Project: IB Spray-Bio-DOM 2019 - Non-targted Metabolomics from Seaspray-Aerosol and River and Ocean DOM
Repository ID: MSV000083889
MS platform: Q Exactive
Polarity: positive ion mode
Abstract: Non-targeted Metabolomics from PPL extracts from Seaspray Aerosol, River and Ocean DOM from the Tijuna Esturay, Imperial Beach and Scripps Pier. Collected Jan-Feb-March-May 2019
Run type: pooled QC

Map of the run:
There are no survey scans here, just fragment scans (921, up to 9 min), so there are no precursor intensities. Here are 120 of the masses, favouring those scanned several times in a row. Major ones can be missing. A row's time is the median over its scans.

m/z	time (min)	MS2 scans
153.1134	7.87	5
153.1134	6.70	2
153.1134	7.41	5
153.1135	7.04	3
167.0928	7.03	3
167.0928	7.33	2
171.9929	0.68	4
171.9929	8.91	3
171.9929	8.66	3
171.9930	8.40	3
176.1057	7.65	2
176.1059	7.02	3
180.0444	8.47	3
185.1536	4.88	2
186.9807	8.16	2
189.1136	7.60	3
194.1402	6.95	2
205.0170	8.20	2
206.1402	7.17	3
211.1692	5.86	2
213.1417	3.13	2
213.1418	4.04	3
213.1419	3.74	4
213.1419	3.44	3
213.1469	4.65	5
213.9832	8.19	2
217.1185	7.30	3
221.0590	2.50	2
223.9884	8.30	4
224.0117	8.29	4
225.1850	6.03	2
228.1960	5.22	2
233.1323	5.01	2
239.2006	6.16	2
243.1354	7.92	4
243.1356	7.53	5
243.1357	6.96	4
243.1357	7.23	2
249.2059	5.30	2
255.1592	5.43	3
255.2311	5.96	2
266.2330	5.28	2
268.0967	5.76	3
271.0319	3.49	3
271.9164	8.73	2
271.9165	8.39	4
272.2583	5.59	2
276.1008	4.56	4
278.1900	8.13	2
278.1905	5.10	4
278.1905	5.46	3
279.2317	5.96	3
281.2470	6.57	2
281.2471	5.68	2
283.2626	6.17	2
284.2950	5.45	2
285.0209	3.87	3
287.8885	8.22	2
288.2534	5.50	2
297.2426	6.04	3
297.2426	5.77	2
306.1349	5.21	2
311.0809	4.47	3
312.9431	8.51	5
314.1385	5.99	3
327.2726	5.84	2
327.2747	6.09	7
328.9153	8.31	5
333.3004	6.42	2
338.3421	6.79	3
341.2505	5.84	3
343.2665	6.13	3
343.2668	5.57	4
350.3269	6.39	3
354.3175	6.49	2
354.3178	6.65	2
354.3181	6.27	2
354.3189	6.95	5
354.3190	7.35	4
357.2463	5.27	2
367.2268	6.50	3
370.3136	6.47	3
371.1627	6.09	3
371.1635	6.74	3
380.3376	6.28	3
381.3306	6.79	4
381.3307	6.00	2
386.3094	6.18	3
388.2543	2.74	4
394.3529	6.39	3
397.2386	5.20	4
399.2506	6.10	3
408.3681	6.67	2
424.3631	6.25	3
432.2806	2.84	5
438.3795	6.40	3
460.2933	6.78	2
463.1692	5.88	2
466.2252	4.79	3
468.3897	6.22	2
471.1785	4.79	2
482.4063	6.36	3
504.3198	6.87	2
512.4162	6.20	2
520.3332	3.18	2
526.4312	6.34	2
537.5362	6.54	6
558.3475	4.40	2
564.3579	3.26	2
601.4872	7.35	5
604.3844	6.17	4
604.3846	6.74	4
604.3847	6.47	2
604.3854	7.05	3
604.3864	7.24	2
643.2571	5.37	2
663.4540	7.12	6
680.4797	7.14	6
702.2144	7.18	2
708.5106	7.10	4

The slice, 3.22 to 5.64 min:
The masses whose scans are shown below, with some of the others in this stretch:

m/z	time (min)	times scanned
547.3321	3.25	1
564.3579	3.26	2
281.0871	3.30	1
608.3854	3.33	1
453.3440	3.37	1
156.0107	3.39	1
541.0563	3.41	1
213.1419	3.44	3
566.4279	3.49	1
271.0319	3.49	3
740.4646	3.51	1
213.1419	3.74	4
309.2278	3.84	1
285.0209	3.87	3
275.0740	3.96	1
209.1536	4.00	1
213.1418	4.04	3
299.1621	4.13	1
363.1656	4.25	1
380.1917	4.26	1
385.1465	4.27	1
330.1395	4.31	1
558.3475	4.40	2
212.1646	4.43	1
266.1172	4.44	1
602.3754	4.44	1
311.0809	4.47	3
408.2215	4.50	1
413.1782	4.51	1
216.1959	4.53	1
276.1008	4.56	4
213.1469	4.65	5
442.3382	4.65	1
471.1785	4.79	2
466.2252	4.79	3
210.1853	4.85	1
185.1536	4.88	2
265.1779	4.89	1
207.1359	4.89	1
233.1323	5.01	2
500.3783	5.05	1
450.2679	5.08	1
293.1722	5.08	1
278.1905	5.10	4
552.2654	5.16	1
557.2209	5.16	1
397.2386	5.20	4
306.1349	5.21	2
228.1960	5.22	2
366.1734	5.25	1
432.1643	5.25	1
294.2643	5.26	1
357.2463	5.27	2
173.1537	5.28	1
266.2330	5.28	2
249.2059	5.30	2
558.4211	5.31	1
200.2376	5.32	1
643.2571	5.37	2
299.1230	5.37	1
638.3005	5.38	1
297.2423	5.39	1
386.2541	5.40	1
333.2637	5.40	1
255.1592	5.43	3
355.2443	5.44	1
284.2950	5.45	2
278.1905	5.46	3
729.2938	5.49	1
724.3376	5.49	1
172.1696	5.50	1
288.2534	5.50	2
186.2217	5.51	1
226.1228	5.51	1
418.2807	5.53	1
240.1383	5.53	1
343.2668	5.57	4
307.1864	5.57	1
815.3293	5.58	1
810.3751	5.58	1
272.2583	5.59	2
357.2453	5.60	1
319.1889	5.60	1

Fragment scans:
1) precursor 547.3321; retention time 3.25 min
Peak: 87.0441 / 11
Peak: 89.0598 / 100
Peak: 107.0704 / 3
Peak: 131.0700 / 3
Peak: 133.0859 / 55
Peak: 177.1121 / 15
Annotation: [M+H]+ of C24H50O13, probably dodecaethylene glycol, OCCOCCOCCOCCOCCOCCOCCOCCOCCOCCOCCOCCO. (p = 0.84). Likely class: Organooxygen compounds.
Structure candidates for C24H50O13 [M+H]+, most likely first: dodecaethylene glycol, OCCOCCOCCOCCOCCOCCOCCOCCOCCOCCOCCOCCO: 84%; other: 16%
Peak assignments: 177.1121 = C8H17O4+ from *CCOCCOCCOCCO; 133.0859 = C6H13O3+ from *CCOCCOCCO; 89.0598 = C4H9O2+ from *CCOCCO; 87.0441 = C4H7O2+

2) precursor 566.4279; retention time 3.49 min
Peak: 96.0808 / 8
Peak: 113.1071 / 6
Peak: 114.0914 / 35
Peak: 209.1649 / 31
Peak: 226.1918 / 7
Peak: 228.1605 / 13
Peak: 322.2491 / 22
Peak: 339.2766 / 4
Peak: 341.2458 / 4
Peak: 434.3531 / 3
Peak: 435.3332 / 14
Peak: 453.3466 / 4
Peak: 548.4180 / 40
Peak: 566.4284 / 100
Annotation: Tentatively O=C1CCCCCNC(=O)CCCCCNC(=O)CCCCCNC(=O)CCCCCNC(=O)CCCCCN1 (C30H55N5O5, [M+H]+). (p = 0.58).
Structure candidates for C30H55N5O5 [M+H]+, most likely first: O=C1CCCCCNC(=O)CCCCCNC(=O)CCCCCNC(=O)CCCCCNC(=O)CCCCCN1: 58%; other: 42%
Peak assignments: 566.4284 = C30H56N5O5+ (precursor); 548.4180 = C30H54N5O4+ (loss of H2O); 435.3332 = C24H43N4O3+ (loss of C6H13NO2); 434.3531 = C29H44N3+; 322.2491 = C18H32N3O2+; 226.1918 = C12H24N3O+; 209.1649 = C12H21N2O+; 114.0914 = C6H12NO+; 113.1071 = C6H13N2+; 96.0808 = C6H10N+

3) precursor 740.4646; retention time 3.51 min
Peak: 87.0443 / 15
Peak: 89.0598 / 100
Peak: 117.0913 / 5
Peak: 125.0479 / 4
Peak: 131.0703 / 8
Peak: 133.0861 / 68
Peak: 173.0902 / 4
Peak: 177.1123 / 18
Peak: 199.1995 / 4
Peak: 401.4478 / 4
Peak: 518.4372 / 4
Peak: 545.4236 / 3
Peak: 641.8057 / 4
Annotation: [M+NH4]+ of C32H66O17, probably HO-PEG16-OH, OCCOCCOCCOCCOCCOCCOCCOCCOCCOCCOCCOCCOCCOCCOCCOCCO. (p = 0.83).
Structure candidates for C32H66O17 [M+NH4]+, most likely first: HO-PEG16-OH, OCCOCCOCCOCCOCCOCCOCCOCCOCCOCCOCCOCCOCCOCCOCCOCCO: 83%; other: 17%
Peak assignments: 177.1123 = C8H17O4+ from *CCOCCOCCOCCO; 133.0861 = C6H13O3+ from *CCOCCOCCO; 131.0703 = C6H11O3+; 117.0913 = C6H13O2+; 89.0598 = C4H9O2+ from *CCOCCO; 87.0443 = C4H7O2+

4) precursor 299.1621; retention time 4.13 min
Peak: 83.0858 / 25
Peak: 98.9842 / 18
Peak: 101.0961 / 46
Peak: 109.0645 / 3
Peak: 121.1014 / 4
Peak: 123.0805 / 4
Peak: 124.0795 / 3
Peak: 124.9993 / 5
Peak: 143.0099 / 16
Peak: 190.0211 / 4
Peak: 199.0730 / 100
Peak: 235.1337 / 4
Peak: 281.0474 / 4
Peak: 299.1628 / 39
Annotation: [M+H]+ of C12H27O6P, probably Bis(2-butoxyethyl) hydrogen phosphate, CCCCOCCOP(=O)(O)OCCOCCCC. (p = 0.78).
Structure candidates for C12H27O6P [M+H]+, most likely first: Bis(2-butoxyethyl) hydrogen phosphate, CCCCOCCOP(=O)(O)OCCOCCCC: 78%; other: 22%
Peak assignments: 299.1628 = C12H28O6P+ (precursor); 199.0730 = C6H16O5P+ from *OP(=O)(O)OCCOCCCC; 143.0099 = C2H8O5P+ (loss of C10H20O); 124.9993 = C2H6O4P+ (loss of C10H22O2); 123.0805 = C8H11O+; 101.0961 = C6H13O+ from *CCOCCCC; 98.9842 = H4O4P+; 83.0858 = C6H11+

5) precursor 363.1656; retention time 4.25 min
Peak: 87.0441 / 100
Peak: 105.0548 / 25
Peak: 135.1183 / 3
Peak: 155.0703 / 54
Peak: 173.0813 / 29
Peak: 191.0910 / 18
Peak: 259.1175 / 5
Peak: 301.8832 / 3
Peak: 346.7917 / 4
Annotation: Tentatively CC(O)CC(=O)OC(C)CC(=O)OC(C)CC(=O)OC(C)CC(=O)O (C16H26O9, [M+H]+). (p = 0.64). Likely class: Carboxylic acids and derivatives.
Structure candidates for C16H26O9 [M+H]+, most likely first: CC(O)CC(=O)OC(C)CC(=O)OC(C)CC(=O)OC(C)CC(=O)O: 64%; other: 36%
Peak assignments: 259.1175 = C12H19O6+ (loss of C4H8O3); 191.0910 = C8H15O5+ (loss of C8H12O4); 173.0813 = C8H13O4+ (loss of C8H14O5); 155.0703 = C8H11O3+; 105.0548 = C4H9O3+; 87.0441 = C4H7O2+

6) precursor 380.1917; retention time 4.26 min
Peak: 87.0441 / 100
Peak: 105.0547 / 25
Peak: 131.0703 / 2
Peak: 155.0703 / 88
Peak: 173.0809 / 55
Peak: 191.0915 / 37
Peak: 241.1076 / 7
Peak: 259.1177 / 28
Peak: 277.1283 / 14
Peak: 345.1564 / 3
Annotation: Appears at about the same time as scan 5, and the two masses fit one molecule, C16H26O9, as [M+H]+ there and [M+NH4]+ here. [M+NH4]+ of C16H26O9, probably CC(O)CC(=O)OC(C)CC(=O)OC(C)CC(=O)OC(C)CC(=O)O. (p = 0.71).
Structure candidates for C16H26O9 [M+NH4]+, most likely first: CC(O)CC(=O)OC(C)CC(=O)OC(C)CC(=O)OC(C)CC(=O)O: 71%; other: 29%
Peak assignments: 277.1283 = C12H21O7+ (loss of C4H9NO2); 259.1177 = C12H19O6+ (loss of C4H11NO3); 191.0915 = C8H15O5+ (loss of C8H15NO4); 173.0809 = C8H13O4+; 155.0703 = C8H11O3+; 105.0547 = C4H9O3+; 87.0441 = C4H7O2+

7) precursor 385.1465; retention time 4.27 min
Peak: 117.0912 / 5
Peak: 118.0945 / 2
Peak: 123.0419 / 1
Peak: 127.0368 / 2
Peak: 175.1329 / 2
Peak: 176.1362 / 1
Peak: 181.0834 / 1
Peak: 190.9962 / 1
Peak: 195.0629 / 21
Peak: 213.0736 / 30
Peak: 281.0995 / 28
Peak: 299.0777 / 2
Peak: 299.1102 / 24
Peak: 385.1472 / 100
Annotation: Comes out with scan 6, and together they fit one molecule, C16H26O9, as [M+NH4]+ there and [M+Na]+ here. [M+Na]+ of C16H26O9, probably CC(O)CC(=O)OC(C)CC(=O)OC(C)CC(=O)OC(C)CC(=O)O. (p = 0.78).
Structure candidates for C16H26O9 [M+Na]+, most likely first: CC(O)CC(=O)OC(C)CC(=O)OC(C)CC(=O)OC(C)CC(=O)O: 78%; other: 22%
Peak assignments: 385.1472 = C16H26NaO9+ (precursor); 299.1102 = C12H20NaO7+ (loss of C4H6O2); 281.0995 = C12H18NaO6+ (loss of C4H8O3); 213.0736 = C8H14NaO5+ (loss of C8H12O4); 195.0629 = C8H12NaO4+ (loss of C8H14O5); 175.1329 = C9H19O3+; 127.0368 = C4H8NaO3+; 123.0419 = C5H8NaO2+; 117.0912 = C6H13O2+

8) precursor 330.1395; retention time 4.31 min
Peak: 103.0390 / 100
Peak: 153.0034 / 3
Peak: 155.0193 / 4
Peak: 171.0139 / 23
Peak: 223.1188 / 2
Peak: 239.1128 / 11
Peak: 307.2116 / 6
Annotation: C11H24NO10+; most likely C11H20O10 as [M+NH4]+. No structure assigned. This ion alone may not settle the call. (p = 0.78).
Peak assignments: 239.1128 = C9H19O7+ (loss of C2H5NO3); 103.0390 = C4H7O3+

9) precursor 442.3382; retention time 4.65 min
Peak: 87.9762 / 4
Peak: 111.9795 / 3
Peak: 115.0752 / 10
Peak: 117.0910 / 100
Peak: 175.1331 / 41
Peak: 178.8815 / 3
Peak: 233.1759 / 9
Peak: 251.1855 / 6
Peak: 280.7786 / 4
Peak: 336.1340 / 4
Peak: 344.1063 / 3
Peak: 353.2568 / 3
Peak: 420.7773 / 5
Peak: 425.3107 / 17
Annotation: [M+NH4]+ of C21H44O8, probably PPG (7), CC(O)COC(C)COC(C)COC(C)COC(C)COC(C)COC(C)CO. (p = 0.75). Likely class: Organooxygen compounds.
Structure candidates for C21H44O8 [M+NH4]+, most likely first: PPG (7), CC(O)COC(C)COC(C)COC(C)COC(C)COC(C)COC(C)CO: 75%; CC(O)COCC(C)OCC(C)OCC(C)OCC(C)OCC(C)OCC(C)O: 4%; other: 21%
Peak assignments: 425.3107 = C21H45O8+ (loss of NH3); 251.1855 = C12H27O5+ (loss of C9H21NO3); 175.1331 = C9H19O3+; 117.0910 = C6H13O2+; 115.0752 = C6H11O2+

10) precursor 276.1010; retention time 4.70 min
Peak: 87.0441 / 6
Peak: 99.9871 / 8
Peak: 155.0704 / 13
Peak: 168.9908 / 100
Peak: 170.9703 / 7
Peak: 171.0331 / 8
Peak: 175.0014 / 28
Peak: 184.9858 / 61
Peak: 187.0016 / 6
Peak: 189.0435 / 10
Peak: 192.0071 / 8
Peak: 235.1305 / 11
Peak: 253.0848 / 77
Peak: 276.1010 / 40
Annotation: Small ions: 155.0704 C8H11O3+, 87.0441 C4H7O2+. No confident formula. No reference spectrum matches.

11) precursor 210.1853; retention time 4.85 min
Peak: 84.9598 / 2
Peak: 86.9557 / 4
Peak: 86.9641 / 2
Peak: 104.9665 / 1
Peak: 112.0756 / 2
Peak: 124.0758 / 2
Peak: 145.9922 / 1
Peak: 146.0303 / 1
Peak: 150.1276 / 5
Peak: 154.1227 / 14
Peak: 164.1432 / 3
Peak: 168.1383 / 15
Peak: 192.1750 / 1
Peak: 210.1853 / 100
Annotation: C13H24NO+; most likely C13H23NO as [M+H]+. No structure assigned. (p = 0.84).
Peak assignments: 210.1853 = C13H24NO+ (precursor); 192.1750 = C13H22N+ (loss of H2O); 168.1383 = C10H18NO+ (loss of C3H6); 164.1432 = C11H18N+ (loss of C2H6O); 154.1227 = C9H16NO+ (loss of C4H8); 150.1276 = C10H16N+ (loss of C3H8O); 124.0758 = C7H10NO+ (loss of C6H14); 112.0756 = C6H10NO+ (loss of C7H14)

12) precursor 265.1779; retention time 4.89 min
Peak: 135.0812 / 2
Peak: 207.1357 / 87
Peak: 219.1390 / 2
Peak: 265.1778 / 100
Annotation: Best ion formula, uncertain: C14H26NaO3+. (p = 0.81).
Peak assignments: 265.1778 = C14H26NaO3+ (precursor); 207.1357 = C11H20NaO2+ (loss of C3H6O)

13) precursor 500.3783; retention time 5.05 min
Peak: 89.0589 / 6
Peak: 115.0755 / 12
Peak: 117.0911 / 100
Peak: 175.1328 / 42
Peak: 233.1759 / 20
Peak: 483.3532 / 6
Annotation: [M+NH4]+ of C24H50O9, probably PPG (8), CC(O)COC(C)COC(C)COC(C)COC(C)COC(C)COC(C)COC(C)CO. (p = 0.76).
Structure candidates for C24H50O9 [M+NH4]+, most likely first: PPG (8), CC(O)COC(C)COC(C)COC(C)COC(C)COC(C)COC(C)COC(C)CO: 76%; OCCCOCCCOCCCOCCCOCCCOCCCOCCCOCCCO: 5%; CC(O)COC(C)COC(C)COC(C)COCC(C)OCC(C)OCC(C)OCC(C)O: 4%; other: 15%
Peak assignments: 483.3532 = C24H51O9+ (loss of NH3); 175.1328 = C9H19O3+; 117.0911 = C6H13O2+; 115.0755 = C6H11O2+; 89.0589 = C4H9O2+ from *COC(C)CO

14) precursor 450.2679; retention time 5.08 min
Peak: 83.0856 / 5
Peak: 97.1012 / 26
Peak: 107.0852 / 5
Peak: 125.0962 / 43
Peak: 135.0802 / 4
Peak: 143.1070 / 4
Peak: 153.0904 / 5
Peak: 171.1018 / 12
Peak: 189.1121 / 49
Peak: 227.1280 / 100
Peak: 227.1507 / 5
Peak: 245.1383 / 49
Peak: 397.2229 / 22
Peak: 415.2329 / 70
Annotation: Best ion formula, uncertain: C21H40NO9+.
Peak assignments: 415.2329 = C21H35O8+ (loss of H2O + NH3); 397.2229 = C21H33O7+ (loss of 2 H2O + NH3); 245.1383 = C12H21O5+; 227.1280 = C12H19O4+; 189.1121 = C9H17O4+; 171.1018 = C9H15O3+; 153.0904 = C9H13O2+; 135.0802 = C9H11O+; 125.0962 = C8H13O+; 107.0852 = C8H11+; 97.1012 = C7H13+; 83.0856 = C6H11+

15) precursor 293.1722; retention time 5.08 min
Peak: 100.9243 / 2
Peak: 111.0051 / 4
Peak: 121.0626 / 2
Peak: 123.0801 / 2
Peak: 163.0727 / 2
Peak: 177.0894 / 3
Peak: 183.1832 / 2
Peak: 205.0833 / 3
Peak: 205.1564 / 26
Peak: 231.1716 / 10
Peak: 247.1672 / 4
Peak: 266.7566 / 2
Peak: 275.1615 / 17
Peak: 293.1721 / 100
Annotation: C15H26NaO4+; most likely C15H26O4 as [M+Na]+. No structure assigned. (p = 0.83).
Peak assignments: 293.1721 = C15H26NaO4+ (precursor); 275.1615 = C15H24NaO3+ (loss of H2O); 247.1672 = C14H24NaO2+ (loss of CH2O2); 231.1716 = C14H24NaO+ (loss of CH2O3); 205.1564 = C12H22NaO+ (loss of C3H4O3); 205.0833 = C10H14NaO3+ (loss of C5H12O); 177.0894 = C9H14NaO2+ (loss of C6H12O2); 163.0727 = C8H12NaO2+ (loss of C7H14O2); 123.0801 = C8H11O+ (loss of C7H15NaO3); 121.0626 = C6H10NaO+ (loss of C9H16O3); 111.0051 = C3H4NaO3+ (loss of C12H22O)

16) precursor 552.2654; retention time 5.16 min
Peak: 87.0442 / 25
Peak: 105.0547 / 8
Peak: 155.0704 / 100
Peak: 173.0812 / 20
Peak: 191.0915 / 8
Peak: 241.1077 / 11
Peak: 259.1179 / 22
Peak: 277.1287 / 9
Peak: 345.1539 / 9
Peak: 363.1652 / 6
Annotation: [M+NH4]+ of C24H38O13, probably CC(O)CC(=O)OC(C)CC(=O)OC(C)CC(=O)OC(C)CC(=O)OC(C)CC(=O)OC(C)CC(=O)O. (p = 0.76). Likely class: Carboxylic acids and derivatives.
Structure candidates for C24H38O13 [M+NH4]+, most likely first: CC(O)CC(=O)OC(C)CC(=O)OC(C)CC(=O)OC(C)CC(=O)OC(C)CC(=O)OC(C)CC(=O)O: 76%; other: 24%
Peak assignments: 363.1652 = C16H27O9+ (loss of C8H15NO4); 345.1539 = C16H25O8+; 277.1287 = C12H21O7+; 259.1179 = C12H19O6+; 241.1077 = C12H17O5+; 191.0915 = C8H15O5+; 173.0812 = C8H13O4+; 155.0704 = C8H11O3+; 105.0547 = C4H9O3+; 87.0442 = C4H7O2+

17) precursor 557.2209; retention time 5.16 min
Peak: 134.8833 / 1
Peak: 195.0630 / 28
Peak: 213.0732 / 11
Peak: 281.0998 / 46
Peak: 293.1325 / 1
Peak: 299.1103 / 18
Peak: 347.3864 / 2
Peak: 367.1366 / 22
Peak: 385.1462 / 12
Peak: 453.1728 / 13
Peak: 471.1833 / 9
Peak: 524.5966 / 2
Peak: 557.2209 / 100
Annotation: Appears at about the same time as scan 16, and the two masses fit one molecule, C24H38O13, as [M+NH4]+ there and [M+Na]+ here. [M+Na]+ of C24H38O13, probably CC(O)CC(=O)OC(C)CC(=O)OC(C)CC(=O)OC(C)CC(=O)OC(C)CC(=O)OC(C)CC(=O)O. (p = 0.79).
Structure candidates for C24H38O13 [M+Na]+, most likely first: CC(O)CC(=O)OC(C)CC(=O)OC(C)CC(=O)OC(C)CC(=O)OC(C)CC(=O)OC(C)CC(=O)O: 79%; other: 21%
Peak assignments: 557.2209 = C24H38NaO13+ (precursor); 471.1833 = C20H32NaO11+ (loss of C4H6O2); 453.1728 = C20H30NaO10+ (loss of C4H8O3); 385.1462 = C16H26NaO9+ (loss of C8H12O4); 367.1366 = C16H24NaO8+ (loss of C8H14O5); 299.1103 = C12H20NaO7+; 281.0998 = C12H18NaO6+; 213.0732 = C8H14NaO5+; 195.0630 = C8H12NaO4+

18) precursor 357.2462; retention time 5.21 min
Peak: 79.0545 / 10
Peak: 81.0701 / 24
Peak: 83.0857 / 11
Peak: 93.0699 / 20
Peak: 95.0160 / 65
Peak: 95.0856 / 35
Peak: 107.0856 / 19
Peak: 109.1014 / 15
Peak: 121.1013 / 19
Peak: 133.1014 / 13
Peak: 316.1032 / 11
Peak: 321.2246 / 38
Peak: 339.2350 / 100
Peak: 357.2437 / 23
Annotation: Neutral losses: H2O to 339.2350, 2 H2O to 321.2246. Ranked ion formulas (unconfirmed): C20H37O3S+ 0.70. If C20H37O3S+: fragments: 339.2350 C20H35O2S+, 321.2246 C20H33OS+, 133.1014 C10H13+, 121.1013 C9H13+, 109.1014 C8H13+, 107.0856 C8H11+, 95.0856 C7H11+, 95.0160 C2H7O2S+, 93.0699 C7H9+, 83.0857 C6H11+, 81.0701 C6H9+, 79.0545 C6H7+. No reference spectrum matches. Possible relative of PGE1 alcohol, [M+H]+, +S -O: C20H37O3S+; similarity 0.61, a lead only.

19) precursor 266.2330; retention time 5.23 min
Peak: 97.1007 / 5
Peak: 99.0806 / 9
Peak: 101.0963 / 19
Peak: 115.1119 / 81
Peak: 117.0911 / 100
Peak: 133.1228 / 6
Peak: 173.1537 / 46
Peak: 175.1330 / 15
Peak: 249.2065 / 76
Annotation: Tentatively Tri(propylene glycol) butyl ether, CCCCOCC(C)OCC(C)OCC(C)O (C13H28O4, [M+NH4]+). (p = 0.70).
Structure candidates for C13H28O4 [M+NH4]+, most likely first: Tri(propylene glycol) butyl ether, CCCCOCC(C)OCC(C)OCC(C)O: 70%; 3-[3-(3-butoxypropoxy)propoxy]propan-1-ol, CCCCOCCCOCCCOCCCO: 8%; other: 22%
Peak assignments: 249.2065 = C13H29O4+ (loss of NH3); 173.1537 = C10H21O2+; 133.1228 = C7H17O2+ (loss of C6H15NO2); 117.0911 = C6H13O2+; 115.1119 = C7H15O+; 101.0963 = C6H13O+; 99.0806 = C6H11O+; 97.1007 = C7H13+

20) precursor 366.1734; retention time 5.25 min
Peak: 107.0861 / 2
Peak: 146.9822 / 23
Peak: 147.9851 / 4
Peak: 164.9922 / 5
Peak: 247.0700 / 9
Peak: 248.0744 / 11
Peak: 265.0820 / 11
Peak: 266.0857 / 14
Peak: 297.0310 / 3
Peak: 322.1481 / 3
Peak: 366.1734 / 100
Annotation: Best ion formula, uncertain: C14H31NaO7P+. What was isolated is the M+1 isotope of that ion. (p = 0.73)

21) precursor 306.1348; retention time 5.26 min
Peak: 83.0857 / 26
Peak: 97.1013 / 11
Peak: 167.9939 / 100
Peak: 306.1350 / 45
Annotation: Best ion formula, uncertain: C17H24NS2+. (p = 0.51).
Peak assignments: 306.1350 = C17H24NS2+ (precursor); 167.9939 = C7H6NS2+ (loss of C10H18); 97.1013 = C7H13+; 83.0857 = C6H11+

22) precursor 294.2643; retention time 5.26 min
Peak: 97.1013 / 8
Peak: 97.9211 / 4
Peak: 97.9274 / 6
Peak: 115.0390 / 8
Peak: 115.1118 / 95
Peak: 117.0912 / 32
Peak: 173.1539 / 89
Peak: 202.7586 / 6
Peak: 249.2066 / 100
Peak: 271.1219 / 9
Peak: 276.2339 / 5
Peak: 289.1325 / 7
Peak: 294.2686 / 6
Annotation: C15H36NO4+; most likely C15H32O4 as [M+NH4]+. No structure assigned. (p = 0.87).
Structure candidates for C15H32O4 [M+NH4]+, most likely first: 1-[2-[2-(2-ethoxypropoxy)propoxy]propoxy]butane, CCCCOCC(C)OCC(C)OCC(C)OCC: 11%; other: 89%
Peak assignments: 249.2066 = C13H29O4+ (loss of C2H7N); 117.0912 = C6H13O2+; 115.1118 = C7H15O+; 97.1013 = C7H13+

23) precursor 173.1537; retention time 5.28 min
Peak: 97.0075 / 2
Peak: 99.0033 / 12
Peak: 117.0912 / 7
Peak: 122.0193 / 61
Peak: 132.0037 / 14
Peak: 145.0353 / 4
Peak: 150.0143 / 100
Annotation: C10H21O2+; most likely C10H20O2 as [M+H]+. No structure assigned. Some main peaks are unassigned, so the spectrum may be mixed.

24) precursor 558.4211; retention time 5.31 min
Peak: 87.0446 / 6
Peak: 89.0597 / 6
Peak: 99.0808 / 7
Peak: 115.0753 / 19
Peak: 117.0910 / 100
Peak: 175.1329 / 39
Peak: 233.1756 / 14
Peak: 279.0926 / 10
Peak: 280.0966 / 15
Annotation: Tentatively PPG (9), CC(O)COC(C)COC(C)COC(C)COC(C)COC(C)COC(C)COC(C)COC(C)CO (C27H56O10, [M+NH4]+). (p = 0.65).
Structure candidates for C27H56O10 [M+NH4]+, most likely first: PPG (9), CC(O)COC(C)COC(C)COC(C)COC(C)COC(C)COC(C)COC(C)COC(C)CO: 65%; other: 35%
Peak assignments: 233.1756 = C12H25O4+; 175.1329 = C9H19O3+; 117.0910 = C6H13O2+; 115.0753 = C6H11O2+; 99.0808 = C6H11O+; 89.0597 = C4H9O2+; 87.0446 = C4H7O2+

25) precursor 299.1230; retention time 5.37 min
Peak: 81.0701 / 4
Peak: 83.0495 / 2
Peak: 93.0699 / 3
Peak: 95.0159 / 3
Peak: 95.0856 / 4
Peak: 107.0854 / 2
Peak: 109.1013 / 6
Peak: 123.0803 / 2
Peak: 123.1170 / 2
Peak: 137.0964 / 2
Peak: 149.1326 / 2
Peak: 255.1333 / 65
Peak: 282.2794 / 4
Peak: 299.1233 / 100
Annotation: Neutral losses: CO2 to 255.1333. Small ions: 109.1013 C8H13+, 95.0856 C7H11+, 81.0701 C6H9+. Ranked ion formulas (unconfirmed): C13H19N2O6+ 0.12. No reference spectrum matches.

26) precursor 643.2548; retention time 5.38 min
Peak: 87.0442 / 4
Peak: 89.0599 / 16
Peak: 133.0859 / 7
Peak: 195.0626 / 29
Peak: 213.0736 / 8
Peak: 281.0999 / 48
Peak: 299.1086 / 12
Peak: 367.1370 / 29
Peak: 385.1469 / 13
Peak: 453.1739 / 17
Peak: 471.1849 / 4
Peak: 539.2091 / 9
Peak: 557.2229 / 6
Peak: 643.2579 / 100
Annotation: [M+Na]+ of C28H44O15, probably CC(O)CC(=O)OC(C)CC(=O)OC(C)CC(=O)OC(C)CC(=O)OC(C)CC(=O)OC(C)CC(=O)OC(C)CC(=O)O. (p = 0.78). Likely class: Carboxylic acids and derivatives.
Structure candidates for C28H44O15 [M+Na]+, most likely first: CC(O)CC(=O)OC(C)CC(=O)OC(C)CC(=O)OC(C)CC(=O)OC(C)CC(=O)OC(C)CC(=O)OC(C)CC(=O)O: 78%; other: 22%
Peak assignments: 643.2579 = C28H44NaO15+ (precursor); 557.2229 = C26H37O13+; 539.2091 = C24H36NaO12+ (loss of C4H8O3); 385.1469 = C16H26NaO9+; 367.1370 = C16H24NaO8+; 281.0999 = C12H18NaO6+; 213.0736 = C8H14NaO5+; 195.0626 = C8H12NaO4+; 133.0859 = C6H13O3+ from *C(C)OC(=O)CC(C)O; 89.0599 = C4H9O2+; 87.0442 = C4H7O2+

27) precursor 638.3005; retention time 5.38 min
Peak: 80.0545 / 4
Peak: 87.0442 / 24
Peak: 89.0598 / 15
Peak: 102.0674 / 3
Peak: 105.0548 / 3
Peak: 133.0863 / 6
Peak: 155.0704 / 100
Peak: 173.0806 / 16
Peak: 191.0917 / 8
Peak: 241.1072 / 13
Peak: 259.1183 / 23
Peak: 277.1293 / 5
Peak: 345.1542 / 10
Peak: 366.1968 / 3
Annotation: Appears at about the same time as scan 26, and the two masses fit one molecule, C28H44O15, as [M+Na]+ there and [M+NH4]+ here. [M+NH4]+ of C28H44O15, probably CC(O)CC(=O)OC(C)CC(=O)OC(C)CC(=O)OC(C)CC(=O)OC(C)CC(=O)OC(C)CC(=O)OC(C)CC(=O)O. (p = 0.74).
Structure candidates for C28H44O15 [M+NH4]+, most likely first: CC(O)CC(=O)OC(C)CC(=O)OC(C)CC(=O)OC(C)CC(=O)OC(C)CC(=O)OC(C)CC(=O)OC(C)CC(=O)O: 74%; other: 26%
Peak assignments: 345.1542 = C16H25O8+; 277.1293 = C12H21O7+; 259.1183 = C12H19O6+; 241.1072 = C12H17O5+; 191.0917 = C8H15O5+; 173.0806 = C8H13O4+; 155.0704 = C8H11O3+; 133.0863 = C6H13O3+ from *C(C)OC(=O)CC(C)O; 89.0598 = C4H9O2+; 87.0442 = C4H7O2+

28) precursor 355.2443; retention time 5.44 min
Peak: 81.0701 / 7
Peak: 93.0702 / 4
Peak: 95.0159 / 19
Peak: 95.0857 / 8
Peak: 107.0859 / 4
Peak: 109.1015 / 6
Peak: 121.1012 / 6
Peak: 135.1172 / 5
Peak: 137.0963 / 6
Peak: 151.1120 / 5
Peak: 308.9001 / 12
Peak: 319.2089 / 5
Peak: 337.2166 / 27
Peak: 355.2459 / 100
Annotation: Best ion formula, uncertain: C18H36NaO5+. This ion alone may not settle the call.

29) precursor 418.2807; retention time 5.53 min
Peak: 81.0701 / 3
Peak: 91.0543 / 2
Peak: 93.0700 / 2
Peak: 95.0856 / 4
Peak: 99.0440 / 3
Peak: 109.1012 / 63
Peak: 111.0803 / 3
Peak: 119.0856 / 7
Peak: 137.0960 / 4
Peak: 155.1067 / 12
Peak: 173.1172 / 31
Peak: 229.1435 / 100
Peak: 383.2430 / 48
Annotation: Best ion formula, uncertain: C21H40NO7+.
Peak assignments: 383.2430 = C21H35O6+ (loss of H2O + NH3); 229.1435 = C12H21O4+ (loss of C9H19NO3); 173.1172 = C9H17O3+; 155.1067 = C9H15O2+; 137.0960 = C9H13O+; 119.0856 = C9H11+; 109.1012 = C8H13+

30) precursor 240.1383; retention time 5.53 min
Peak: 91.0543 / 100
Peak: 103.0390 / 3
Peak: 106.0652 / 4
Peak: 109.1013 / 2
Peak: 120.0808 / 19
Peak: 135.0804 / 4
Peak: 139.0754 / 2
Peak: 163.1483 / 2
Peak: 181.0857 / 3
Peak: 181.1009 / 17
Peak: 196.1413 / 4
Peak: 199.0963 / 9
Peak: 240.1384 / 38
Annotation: Tentatively N,N-dibenzylacetamide, CC(=O)N(Cc1ccccc1)Cc1ccccc1 (C16H17NO, [M+H]+). (p = 0.57).
Structure candidates for C16H17NO [M+H]+, most likely first: N,N-dibenzylacetamide, CC(=O)N(Cc1ccccc1)Cc1ccccc1: 57%; other: 43%
Peak assignments: 240.1384 = C16H18NO+ (precursor); 181.1009 = C14H13+ (loss of C2H5NO); 120.0808 = C8H10N+ (loss of C8H8O); 91.0543 = C7H7+ (loss of C9H11NO)

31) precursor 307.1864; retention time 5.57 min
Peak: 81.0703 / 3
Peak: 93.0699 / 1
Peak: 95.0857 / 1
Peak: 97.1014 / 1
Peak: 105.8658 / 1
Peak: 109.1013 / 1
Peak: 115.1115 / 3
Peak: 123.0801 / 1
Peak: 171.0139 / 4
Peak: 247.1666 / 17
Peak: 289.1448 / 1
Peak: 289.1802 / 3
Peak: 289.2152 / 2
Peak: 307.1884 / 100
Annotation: Small ions: 123.0801 C8H11O+, 115.1115 C7H15O+, 109.1013 C8H13+, 97.1014 C7H13+, 95.0857 C7H11+, 93.0699 C7H9+, 81.0703 C6H9+. No confident formula. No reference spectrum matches.

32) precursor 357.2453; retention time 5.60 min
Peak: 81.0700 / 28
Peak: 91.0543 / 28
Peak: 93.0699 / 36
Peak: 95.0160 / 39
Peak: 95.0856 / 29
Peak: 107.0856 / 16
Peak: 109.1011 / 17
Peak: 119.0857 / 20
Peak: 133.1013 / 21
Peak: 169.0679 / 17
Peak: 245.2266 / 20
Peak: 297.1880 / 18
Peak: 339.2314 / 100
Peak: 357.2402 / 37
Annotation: Small ions: 133.1013 C10H13+, 119.0857 C9H11+, 109.1011 C8H13+, 107.0856 C8H11+, 95.0856 C7H11+, 93.0699 C7H9+, 91.0543 C7H7+, 81.0700 C6H9+. Possible markers: 91.0543 (benzyl or tropylium). No confident formula. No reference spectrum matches.

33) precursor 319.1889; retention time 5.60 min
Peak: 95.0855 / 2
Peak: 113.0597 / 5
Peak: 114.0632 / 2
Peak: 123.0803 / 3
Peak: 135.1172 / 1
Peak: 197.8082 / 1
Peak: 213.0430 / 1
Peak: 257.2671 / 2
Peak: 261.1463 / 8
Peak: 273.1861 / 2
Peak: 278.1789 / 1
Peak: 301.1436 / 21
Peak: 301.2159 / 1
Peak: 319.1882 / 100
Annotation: Small ions: 135.1172 C10H15+, 123.0803 C8H11O+, 113.0597 C6H9O2+, 95.0855 C7H11+. No confident formula. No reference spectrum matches.

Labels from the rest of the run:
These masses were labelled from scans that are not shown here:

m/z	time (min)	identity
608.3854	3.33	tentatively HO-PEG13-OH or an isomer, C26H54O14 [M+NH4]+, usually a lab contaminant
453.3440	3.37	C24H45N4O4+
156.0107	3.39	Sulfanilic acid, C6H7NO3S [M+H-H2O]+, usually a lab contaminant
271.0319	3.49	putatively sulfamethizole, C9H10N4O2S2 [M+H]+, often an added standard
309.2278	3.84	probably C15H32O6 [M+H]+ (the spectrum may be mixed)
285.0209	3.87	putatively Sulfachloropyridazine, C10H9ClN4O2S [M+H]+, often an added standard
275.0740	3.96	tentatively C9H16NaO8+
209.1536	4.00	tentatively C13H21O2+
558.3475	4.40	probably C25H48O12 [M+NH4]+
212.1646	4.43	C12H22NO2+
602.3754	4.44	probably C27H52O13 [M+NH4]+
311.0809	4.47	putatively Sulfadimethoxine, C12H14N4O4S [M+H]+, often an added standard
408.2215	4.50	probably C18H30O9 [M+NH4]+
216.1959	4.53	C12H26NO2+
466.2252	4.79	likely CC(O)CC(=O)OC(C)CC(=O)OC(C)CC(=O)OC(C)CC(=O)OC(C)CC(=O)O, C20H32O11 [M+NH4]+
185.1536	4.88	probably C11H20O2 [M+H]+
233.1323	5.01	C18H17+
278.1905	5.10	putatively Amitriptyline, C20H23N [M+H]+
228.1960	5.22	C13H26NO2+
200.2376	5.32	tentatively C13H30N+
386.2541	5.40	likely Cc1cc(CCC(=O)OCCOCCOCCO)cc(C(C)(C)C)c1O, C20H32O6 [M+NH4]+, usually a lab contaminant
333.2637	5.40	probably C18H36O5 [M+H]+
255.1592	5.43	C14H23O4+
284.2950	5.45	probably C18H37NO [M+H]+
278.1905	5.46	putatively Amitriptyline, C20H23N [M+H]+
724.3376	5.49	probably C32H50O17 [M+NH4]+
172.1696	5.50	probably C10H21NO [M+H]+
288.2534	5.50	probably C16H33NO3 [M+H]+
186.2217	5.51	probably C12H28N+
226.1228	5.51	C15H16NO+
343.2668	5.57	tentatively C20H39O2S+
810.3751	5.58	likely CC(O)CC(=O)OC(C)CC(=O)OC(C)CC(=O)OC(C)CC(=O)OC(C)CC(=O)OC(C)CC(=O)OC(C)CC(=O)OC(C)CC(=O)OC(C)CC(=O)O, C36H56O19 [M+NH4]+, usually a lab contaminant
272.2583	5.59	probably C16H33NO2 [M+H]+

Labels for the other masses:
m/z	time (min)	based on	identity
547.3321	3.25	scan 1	likely dodecaethylene glycol, C24H50O13 [M+H]+, usually a lab contaminant
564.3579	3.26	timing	probably [M+NH4]+ of the molecule that gives 547.3321 (likely dodecaethylene glycol), usually a lab contaminant
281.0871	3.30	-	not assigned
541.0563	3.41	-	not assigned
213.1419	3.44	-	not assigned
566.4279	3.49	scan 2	tentatively O=C1CCCCCNC(=O)CCCCCNC(=O)CCCCCNC(=O)CCCCCNC(=O)CCCCCN1, C30H55N5O5 [M+H]+, usually a lab contaminant
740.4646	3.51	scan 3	likely HO-PEG16-OH, C32H66O17 [M+NH4]+, usually a lab contaminant
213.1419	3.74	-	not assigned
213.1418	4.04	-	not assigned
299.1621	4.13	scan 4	likely Bis(2-butoxyethyl) hydrogen phosphate, C12H27O6P [M+H]+, usually a lab contaminant
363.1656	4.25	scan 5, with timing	probably [M+H]+ of the molecule that gives 380.1917 (C16H26O9)
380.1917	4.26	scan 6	likely CC(O)CC(=O)OC(C)CC(=O)OC(C)CC(=O)OC(C)CC(=O)O, C16H26O9 [M+NH4]+
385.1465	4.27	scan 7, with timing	probably [M+Na]+ of the molecule that gives 380.1917 (C16H26O9)
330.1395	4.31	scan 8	probably C11H20O10 [M+NH4]+
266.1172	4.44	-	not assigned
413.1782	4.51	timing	probably [M+Na]+ of the molecule that gives 408.2215 (C18H30O9)
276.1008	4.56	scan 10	not assigned
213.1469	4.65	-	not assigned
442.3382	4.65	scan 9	likely PPG (7), C21H44O8 [M+NH4]+, usually a lab contaminant
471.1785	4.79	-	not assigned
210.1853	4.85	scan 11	probably C13H23NO [M+H]+
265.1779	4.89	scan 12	tentatively C14H26NaO3+
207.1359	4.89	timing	probably [M+Na]+ of the molecule that gives 185.1536 (C11H20O2)
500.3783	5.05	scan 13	likely PPG (8), C24H50O9 [M+NH4]+, usually a lab contaminant
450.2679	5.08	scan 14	tentatively C21H40NO9+
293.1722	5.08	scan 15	probably C15H26O4 [M+Na]+
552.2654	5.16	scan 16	likely CC(O)CC(=O)OC(C)CC(=O)OC(C)CC(=O)OC(C)CC(=O)OC(C)CC(=O)OC(C)CC(=O)O, C24H38O13 [M+NH4]+, usually a lab contaminant
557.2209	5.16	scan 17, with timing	probably [M+Na]+ of the molecule that gives 552.2654 (C24H38O13), usually a lab contaminant
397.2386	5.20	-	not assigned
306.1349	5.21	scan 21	tentatively C17H24NS2+
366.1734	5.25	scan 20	perhaps an isotope peak of C14H31NaO7P+
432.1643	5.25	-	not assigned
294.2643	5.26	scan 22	probably C15H32O4 [M+NH4]+
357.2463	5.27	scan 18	not assigned
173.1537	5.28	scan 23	probably C10H20O2 [M+H]+ (the spectrum may be mixed)
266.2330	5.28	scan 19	tentatively Tri(propylene glycol) butyl ether, C13H28O4 [M+NH4]+, usually a lab contaminant
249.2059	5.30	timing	probably [M+H]+ of the molecule that gives 266.2330 (tentatively Tri(propylene glycol) butyl ether), usually a lab contaminant
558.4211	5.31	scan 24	tentatively PPG (9), C27H56O10 [M+NH4]+, usually a lab contaminant
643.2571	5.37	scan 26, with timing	probably [M+Na]+ of the molecule that gives 638.3005 (C28H44O15), usually a lab contaminant
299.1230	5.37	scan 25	not assigned
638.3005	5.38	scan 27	likely CC(O)CC(=O)OC(C)CC(=O)OC(C)CC(=O)OC(C)CC(=O)OC(C)CC(=O)OC(C)CC(=O)OC(C)CC(=O)O, C28H44O15 [M+NH4]+, usually a lab contaminant
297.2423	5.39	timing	probably [M+H-2H2O]+ of the molecule that gives 333.2637 (C18H36O5)
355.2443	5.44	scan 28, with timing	probably [M+Na]+ of the molecule that gives 333.2637 (C18H36O5)
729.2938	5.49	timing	probably [M+Na]+ of the molecule that gives 724.3376 (C32H50O17)
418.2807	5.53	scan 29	tentatively C21H40NO7+
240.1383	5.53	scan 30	tentatively N,N-dibenzylacetamide, C16H17NO [M+H]+
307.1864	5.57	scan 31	not assigned
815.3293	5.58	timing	probably [M+Na]+ of the molecule that gives 810.3751 (C36H56O19), usually a lab contaminant
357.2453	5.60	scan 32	not assigned
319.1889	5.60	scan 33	not assigned

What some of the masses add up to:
- At 3.25 min, 2 masses probably come from one molecule, likely dodecaethylene glycol (C24H50O13), usually a lab contaminant: 547.3321 [M+H]+ and 564.3579 [M+NH4]+.
- At 4.26 min, 3 masses probably come from one molecule, likely CC(O)CC(=O)OC(C)CC(=O)OC(C)CC(=O)OC(C)CC(=O)O (C16H26O9): 380.1917 [M+NH4]+, 363.1656 [M+H]+ and 385.1465 [M+Na]+.
- At 4.50 min, 2 masses probably come from one molecule, C18H30O9: 408.2215 [M+NH4]+ and 413.1782 [M+Na]+.
- At 4.88 min, 2 masses probably come from one molecule, C11H20O2: 185.1536 [M+H]+ and 207.1359 [M+Na]+.
- At 5.16 min, 2 masses probably come from one molecule, likely CC(O)CC(=O)OC(C)CC(=O)OC(C)CC(=O)OC(C)CC(=O)OC(C)CC(=O)OC(C)CC(=O)O (C24H38O13), usually a lab contaminant: 552.2654 [M+NH4]+ and 557.2209 [M+Na]+.
- At 5.28 min, 2 masses probably come from one molecule, tentatively Tri(propylene glycol) butyl ether (C13H28O4), usually a lab contaminant: 266.2330 [M+NH4]+ and 249.2059 [M+H]+.
- At 5.38 min, 2 masses probably come from one molecule, likely CC(O)CC(=O)OC(C)CC(=O)OC(C)CC(=O)OC(C)CC(=O)OC(C)CC(=O)OC(C)CC(=O)OC(C)CC(=O)O (C28H44O15), usually a lab contaminant: 638.3005 [M+NH4]+ and 643.2571 [M+Na]+.
- At 5.40 min, 3 masses probably come from one molecule, C18H36O5: 333.2637 [M+H]+, 355.2443 [M+Na]+ and 297.2423 [M+H-2H2O]+.
- At 5.49 min, 2 masses probably come from one molecule, C32H50O17: 724.3376 [M+NH4]+ and 729.2938 [M+Na]+.
- At 5.58 min, 2 masses probably come from one molecule, likely CC(O)CC(=O)OC(C)CC(=O)OC(C)CC(=O)OC(C)CC(=O)OC(C)CC(=O)OC(C)CC(=O)OC(C)CC(=O)OC(C)CC(=O)OC(C)CC(=O)O (C36H56O19), usually a lab contaminant: 810.3751 [M+NH4]+ and 815.3293 [M+Na]+.